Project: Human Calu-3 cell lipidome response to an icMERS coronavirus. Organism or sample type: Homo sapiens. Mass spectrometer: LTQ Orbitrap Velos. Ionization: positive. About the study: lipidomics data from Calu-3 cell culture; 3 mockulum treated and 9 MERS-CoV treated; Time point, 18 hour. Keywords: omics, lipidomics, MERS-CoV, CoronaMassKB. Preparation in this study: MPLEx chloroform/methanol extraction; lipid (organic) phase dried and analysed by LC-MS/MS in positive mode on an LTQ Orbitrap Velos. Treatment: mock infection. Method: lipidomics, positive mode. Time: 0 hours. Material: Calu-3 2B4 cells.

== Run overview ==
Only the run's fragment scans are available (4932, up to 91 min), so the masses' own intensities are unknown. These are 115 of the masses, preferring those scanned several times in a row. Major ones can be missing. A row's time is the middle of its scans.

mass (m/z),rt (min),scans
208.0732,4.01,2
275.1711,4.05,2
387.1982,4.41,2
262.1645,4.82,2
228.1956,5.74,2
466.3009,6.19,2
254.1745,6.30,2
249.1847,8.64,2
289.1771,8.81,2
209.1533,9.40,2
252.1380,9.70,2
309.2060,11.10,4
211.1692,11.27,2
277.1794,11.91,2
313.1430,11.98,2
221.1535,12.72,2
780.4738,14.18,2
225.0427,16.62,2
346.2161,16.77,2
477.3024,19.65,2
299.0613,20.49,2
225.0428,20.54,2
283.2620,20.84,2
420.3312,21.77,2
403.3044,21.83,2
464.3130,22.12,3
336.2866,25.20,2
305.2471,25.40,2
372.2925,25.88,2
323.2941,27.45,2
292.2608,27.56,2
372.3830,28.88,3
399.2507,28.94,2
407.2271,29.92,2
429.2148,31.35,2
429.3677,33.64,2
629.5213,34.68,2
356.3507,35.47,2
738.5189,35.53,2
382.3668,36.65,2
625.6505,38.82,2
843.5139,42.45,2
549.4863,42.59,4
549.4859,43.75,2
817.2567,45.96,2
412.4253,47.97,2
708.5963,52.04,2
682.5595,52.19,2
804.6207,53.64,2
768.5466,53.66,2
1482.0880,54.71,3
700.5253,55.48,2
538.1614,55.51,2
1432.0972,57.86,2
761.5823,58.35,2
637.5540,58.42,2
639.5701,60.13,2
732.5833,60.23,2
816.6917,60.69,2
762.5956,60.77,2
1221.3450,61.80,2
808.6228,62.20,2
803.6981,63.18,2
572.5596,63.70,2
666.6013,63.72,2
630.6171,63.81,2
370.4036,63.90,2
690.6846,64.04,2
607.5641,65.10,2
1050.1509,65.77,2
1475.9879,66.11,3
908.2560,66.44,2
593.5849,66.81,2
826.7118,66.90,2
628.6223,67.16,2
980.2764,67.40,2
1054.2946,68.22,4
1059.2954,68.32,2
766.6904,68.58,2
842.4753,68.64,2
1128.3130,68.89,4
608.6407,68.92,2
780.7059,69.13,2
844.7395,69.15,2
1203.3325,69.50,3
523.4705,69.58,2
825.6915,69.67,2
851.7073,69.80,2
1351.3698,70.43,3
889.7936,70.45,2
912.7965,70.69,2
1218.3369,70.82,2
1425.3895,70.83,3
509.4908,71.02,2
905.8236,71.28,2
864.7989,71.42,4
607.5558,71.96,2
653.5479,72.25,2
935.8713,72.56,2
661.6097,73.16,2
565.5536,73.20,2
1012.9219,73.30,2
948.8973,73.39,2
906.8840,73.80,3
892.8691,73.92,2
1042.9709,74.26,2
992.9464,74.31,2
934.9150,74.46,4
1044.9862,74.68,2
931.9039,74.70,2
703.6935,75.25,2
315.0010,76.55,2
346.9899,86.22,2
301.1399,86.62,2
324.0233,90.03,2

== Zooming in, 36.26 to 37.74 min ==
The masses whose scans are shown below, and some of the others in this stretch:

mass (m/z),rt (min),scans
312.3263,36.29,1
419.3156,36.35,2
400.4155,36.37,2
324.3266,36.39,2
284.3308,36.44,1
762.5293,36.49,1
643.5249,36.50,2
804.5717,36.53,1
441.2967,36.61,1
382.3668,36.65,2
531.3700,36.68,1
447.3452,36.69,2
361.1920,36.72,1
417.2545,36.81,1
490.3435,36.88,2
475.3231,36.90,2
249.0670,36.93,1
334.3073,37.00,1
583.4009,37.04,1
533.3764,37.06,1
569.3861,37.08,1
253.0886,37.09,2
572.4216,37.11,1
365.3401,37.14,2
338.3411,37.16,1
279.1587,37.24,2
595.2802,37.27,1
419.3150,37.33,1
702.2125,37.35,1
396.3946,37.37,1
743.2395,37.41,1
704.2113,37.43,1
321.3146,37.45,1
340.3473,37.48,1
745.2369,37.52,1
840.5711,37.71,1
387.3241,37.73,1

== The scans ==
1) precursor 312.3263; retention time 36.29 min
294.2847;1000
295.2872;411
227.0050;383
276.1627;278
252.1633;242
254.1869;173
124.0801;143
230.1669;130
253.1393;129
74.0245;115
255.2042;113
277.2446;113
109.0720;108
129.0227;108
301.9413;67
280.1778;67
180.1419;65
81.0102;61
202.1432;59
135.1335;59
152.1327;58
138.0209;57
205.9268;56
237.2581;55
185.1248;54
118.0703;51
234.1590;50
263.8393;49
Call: Ion formula probably C20H42NO+. A better scan would help confirm this. Some main peaks are unassigned, so the spectrum may be mixed.

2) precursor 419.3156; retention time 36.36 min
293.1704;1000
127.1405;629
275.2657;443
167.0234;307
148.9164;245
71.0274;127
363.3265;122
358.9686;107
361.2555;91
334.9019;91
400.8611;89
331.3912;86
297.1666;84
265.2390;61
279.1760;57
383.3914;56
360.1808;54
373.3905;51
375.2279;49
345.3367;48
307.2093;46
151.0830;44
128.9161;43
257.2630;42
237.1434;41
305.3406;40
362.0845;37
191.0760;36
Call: Ion formula probably C26H43O4+. A better scan would help confirm this. Some main peaks are unassigned, so the spectrum may be mixed.

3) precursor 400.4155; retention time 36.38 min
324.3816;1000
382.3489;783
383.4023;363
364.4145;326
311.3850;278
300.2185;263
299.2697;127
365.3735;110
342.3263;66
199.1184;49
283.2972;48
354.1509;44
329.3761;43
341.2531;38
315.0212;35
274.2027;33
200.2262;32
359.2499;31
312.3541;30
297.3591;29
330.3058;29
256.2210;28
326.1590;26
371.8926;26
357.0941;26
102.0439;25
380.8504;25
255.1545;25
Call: Ion formula probably C25H54NO2+. A better scan would help confirm this.

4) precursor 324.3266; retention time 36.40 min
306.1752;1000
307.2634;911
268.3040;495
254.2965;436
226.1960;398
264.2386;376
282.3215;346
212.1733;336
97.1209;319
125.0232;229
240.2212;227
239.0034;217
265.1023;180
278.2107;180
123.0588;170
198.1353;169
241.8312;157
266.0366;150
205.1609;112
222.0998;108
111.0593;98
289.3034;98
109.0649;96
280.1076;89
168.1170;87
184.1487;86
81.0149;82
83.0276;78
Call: Ion formula probably C21H42NO+. A better scan would help confirm this. Some main peaks are unassigned, so the spectrum may be mixed.

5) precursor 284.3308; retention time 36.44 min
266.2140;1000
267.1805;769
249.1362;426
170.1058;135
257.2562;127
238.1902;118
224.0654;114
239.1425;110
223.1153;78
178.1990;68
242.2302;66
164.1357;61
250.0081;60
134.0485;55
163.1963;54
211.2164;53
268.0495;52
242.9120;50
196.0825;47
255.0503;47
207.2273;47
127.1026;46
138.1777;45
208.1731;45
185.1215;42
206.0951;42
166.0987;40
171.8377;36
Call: Ion formula probably C19H42N+. Some main peaks are unassigned, so the spectrum may be mixed.

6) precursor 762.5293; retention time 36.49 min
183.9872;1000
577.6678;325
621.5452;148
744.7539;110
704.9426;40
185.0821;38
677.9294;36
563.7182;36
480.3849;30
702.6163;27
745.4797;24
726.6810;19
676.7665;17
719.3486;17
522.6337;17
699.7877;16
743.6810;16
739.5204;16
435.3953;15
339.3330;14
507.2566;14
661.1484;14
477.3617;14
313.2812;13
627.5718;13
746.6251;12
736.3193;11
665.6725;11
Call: A weak lead: PS 34:1, C40H76NO10P, [M+H]+. A better scan would help confirm this. (p = 0.65).
Assigned peaks:
621.5452 C39H73O5+

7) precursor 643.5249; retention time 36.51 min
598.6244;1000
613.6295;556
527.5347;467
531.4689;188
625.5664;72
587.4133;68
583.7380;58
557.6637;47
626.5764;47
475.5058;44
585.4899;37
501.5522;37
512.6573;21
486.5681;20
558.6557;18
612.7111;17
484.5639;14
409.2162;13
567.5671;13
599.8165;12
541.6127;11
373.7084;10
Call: Likely inorganic or metal-containing ion. (p = 0.65)

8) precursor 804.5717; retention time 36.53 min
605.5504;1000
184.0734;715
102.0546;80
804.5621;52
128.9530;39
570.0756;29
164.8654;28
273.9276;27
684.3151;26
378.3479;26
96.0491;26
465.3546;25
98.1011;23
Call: Likely formula C43H82NO10P ([M+H]+, ion C43H83NO10P+). (p = 0.97). Class: Glycerophospholipids.
Assigned peaks:
102.0546 C4H8NO2+
184.0734 C5H15NO4P+
605.5504 C39H73O4+

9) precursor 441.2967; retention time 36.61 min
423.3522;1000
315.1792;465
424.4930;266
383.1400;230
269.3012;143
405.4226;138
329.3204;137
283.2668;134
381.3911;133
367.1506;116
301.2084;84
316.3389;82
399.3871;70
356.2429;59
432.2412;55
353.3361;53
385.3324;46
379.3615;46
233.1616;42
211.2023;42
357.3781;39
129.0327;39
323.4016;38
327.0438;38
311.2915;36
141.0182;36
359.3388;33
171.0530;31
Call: Ion formula probably C26H42NaO4+. A better scan would help confirm this. Some main peaks are unassigned, so the spectrum may be mixed.

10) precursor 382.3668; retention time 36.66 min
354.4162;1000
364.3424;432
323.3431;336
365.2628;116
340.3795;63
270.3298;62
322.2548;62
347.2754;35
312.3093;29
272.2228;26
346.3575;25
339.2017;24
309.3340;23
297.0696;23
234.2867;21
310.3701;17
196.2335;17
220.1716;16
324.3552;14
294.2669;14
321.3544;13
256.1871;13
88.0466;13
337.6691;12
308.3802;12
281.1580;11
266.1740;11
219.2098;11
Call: Composition C24H48NO2+; not identified further. A better scan would help confirm this. Some main peaks are unassigned, so the spectrum may be mixed.

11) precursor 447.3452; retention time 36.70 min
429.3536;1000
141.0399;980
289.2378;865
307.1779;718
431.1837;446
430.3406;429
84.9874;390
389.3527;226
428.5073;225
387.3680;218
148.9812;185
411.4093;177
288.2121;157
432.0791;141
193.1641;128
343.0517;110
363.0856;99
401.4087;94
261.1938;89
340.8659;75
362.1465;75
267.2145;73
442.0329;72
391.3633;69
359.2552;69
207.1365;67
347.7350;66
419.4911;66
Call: Composition C28H47O4+; not identified further. A better scan would help confirm this. Some main peaks are unassigned, so the spectrum may be mixed.

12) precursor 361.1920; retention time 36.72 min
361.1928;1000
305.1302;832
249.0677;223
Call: Ion formula probably C21H30O3P+. (p = 0.63). Class: Benzene and substituted derivatives.
Assigned peaks:
249.0677 C13H14O3P+
305.1302 C17H22O3P+ loss of C4H8
361.1928 precursor
Candidates for C21H29O3P [M+H]+, with the chance of each:
CC(C)(C)c1ccc(OP(C)(=O)Oc2ccc(C(C)(C)C)cc2)cc1, p=0.19
CC(C)(C)c1ccccc1OP(C)(=O)Oc1ccccc1C(C)(C)C (in silico), p=0.03
not listed, p=0.78

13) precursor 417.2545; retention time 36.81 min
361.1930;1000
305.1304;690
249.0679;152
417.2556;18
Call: Likely formula C25H37O3P ([M+H]+, ion C25H38O3P+). (p = 0.90). Class: Benzene and substituted derivatives.
Assigned peaks:
249.0679 C13H14O3P+
305.1304 C17H22O3P+
361.1930 C21H30O3P+ loss of C4H8
417.2556 precursor
Candidates for C25H37O3P [M+H]+, with the chance of each:
CC(C)(C)c1ccc(OP(C)(=O)Oc2ccc(C(C)(C)C)cc2C(C)(C)C)cc1 (in silico), p=0.08
Cc1ccc(OP(O)Oc2ccc(C(C)(C)C)cc2C(C)(C)C)c(C(C)(C)C)c1, p=0.05
Cc1cc(C(C)(C)C)ccc1OP(O)Oc1ccc(C(C)(C)C)cc1C(C)(C)C, p=0.04
not listed, p=0.83

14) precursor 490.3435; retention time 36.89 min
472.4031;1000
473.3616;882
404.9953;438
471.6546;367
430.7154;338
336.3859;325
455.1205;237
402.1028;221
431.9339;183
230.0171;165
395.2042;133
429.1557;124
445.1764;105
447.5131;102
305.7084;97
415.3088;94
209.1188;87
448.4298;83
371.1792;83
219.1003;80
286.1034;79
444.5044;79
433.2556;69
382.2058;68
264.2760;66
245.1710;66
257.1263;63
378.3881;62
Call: Ion formula probably C29H49NO3P+. Another ion of the same compound would help confirm this. Some main peaks are unassigned, so the spectrum may be mixed.

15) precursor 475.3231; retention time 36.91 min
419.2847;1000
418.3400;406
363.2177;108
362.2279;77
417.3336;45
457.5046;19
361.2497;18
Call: Ion formula probably C29H46O3P+. The selected precursor is its M+2 isotope peak. (p = 0.51)

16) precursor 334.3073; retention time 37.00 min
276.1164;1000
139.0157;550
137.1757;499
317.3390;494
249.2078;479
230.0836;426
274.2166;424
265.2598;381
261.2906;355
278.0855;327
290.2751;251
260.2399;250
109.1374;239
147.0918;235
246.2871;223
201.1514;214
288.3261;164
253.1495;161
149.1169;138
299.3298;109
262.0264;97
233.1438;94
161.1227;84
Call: Fragments with one fitting formula: 149.1169 C7H17O3+.

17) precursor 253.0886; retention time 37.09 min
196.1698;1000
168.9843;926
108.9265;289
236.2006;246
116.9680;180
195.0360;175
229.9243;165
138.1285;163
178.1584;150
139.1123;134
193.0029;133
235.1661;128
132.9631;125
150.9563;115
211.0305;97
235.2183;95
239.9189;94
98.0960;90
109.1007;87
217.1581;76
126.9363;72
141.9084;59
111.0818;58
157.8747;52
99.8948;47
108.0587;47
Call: Fragments with one fitting formula: 139.1123 C9H15O+, 109.1007 C8H13+.

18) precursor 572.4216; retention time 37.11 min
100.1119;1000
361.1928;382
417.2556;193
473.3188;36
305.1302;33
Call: Ranked ion formulas (unconfirmed): C35H59NO3P+ 0.16. Fragments with one fitting formula: 100.1119 C6H14N+.

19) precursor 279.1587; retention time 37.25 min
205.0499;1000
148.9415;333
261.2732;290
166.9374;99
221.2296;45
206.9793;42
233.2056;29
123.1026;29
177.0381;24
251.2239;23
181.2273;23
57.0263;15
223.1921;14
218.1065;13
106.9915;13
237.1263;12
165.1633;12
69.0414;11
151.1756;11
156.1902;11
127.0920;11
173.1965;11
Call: Composition C16H23O4+; not identified further. A better scan would help confirm this. Some main peaks are unassigned, so the spectrum may be mixed.

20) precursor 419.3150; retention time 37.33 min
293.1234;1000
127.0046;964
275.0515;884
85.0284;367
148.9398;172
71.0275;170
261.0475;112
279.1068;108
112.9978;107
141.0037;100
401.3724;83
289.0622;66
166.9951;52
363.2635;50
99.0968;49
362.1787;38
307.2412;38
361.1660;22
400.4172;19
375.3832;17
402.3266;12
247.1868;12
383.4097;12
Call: Composition C26H43O4+; not identified further. A better scan would help confirm this. Some main peaks are unassigned, so the spectrum may be mixed.

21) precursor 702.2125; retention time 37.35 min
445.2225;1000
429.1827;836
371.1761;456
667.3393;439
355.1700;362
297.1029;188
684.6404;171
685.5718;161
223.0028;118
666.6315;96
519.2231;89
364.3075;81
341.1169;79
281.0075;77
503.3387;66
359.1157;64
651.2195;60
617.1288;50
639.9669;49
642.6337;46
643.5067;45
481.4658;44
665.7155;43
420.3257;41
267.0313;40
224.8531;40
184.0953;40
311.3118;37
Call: Likely siloxane background ion. A better scan would help confirm this. (p = 0.93)

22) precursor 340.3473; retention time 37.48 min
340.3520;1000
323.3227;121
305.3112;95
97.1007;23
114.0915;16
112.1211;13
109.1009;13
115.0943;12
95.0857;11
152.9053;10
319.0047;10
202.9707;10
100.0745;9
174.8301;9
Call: Precursor loses NH3 to 323.3227, H2O + NH3 to 305.3112. Fragments with one fitting formula: 114.0915 C6H12NO+, 109.1009 C8H13+, 97.1007 C7H13+, 95.0857 C7H11+.

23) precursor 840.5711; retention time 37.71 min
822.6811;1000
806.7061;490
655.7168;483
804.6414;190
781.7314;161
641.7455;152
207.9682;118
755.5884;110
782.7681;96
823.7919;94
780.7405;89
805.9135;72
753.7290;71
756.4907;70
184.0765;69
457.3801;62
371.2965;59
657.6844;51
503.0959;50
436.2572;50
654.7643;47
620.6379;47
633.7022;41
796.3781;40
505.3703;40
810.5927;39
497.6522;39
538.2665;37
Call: Ion formula probably C46H83NO10P+. Some main peaks are unassigned, so the spectrum may be mixed.

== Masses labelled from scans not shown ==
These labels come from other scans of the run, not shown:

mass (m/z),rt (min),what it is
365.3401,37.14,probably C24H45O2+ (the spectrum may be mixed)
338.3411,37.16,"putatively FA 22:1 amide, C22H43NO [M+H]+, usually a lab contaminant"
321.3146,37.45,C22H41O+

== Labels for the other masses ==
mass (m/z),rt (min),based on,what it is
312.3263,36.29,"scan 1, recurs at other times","tentatively C20H42NO+ (the spectrum may be mixed) (perhaps background, or a peak's tail)"
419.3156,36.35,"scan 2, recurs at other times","tentatively C26H43O4+ (the spectrum may be mixed) (perhaps background, or a peak's tail)"
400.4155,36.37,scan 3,tentatively C25H54NO2+
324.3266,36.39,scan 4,tentatively C21H42NO+ (the spectrum may be mixed)
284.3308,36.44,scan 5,tentatively C19H42N+ (the spectrum may be mixed)
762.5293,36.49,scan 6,"tentatively PS 34:1, C40H76NO10P [M+H]+"
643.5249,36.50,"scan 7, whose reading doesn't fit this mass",unknown
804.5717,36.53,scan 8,probably C43H82NO10P [M+H]+
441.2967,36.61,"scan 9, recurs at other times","tentatively C26H42NaO4+ (the spectrum may be mixed) (perhaps background, or a peak's tail)"
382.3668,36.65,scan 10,probably C24H48NO2+ (the spectrum may be mixed)
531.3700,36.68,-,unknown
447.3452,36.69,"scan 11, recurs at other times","probably C28H47O4+ (the spectrum may be mixed) (perhaps background, or a peak's tail)"
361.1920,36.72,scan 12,tentatively C21H30O3P+
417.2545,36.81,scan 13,probably C25H37O3P [M+H]+
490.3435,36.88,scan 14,tentatively C29H49NO3P+ (the spectrum may be mixed)
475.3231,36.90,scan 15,perhaps an isotope peak of C29H46O3P+
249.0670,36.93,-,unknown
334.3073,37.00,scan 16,unknown
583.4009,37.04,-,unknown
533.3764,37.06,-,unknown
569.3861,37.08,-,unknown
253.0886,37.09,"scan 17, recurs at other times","unknown (perhaps background, or a peak's tail)"
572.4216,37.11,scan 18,unknown
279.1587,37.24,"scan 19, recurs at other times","probably C16H23O4+ (the spectrum may be mixed) (perhaps background, or a peak's tail)"
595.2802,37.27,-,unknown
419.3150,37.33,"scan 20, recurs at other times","probably C26H43O4+ (the spectrum may be mixed) (perhaps background, or a peak's tail)"
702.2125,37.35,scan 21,probably a siloxane background ion
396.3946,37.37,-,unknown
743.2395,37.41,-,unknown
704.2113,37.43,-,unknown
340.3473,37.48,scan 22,unknown
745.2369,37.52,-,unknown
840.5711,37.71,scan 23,tentatively C46H83NO10P+ (the spectrum may be mixed)
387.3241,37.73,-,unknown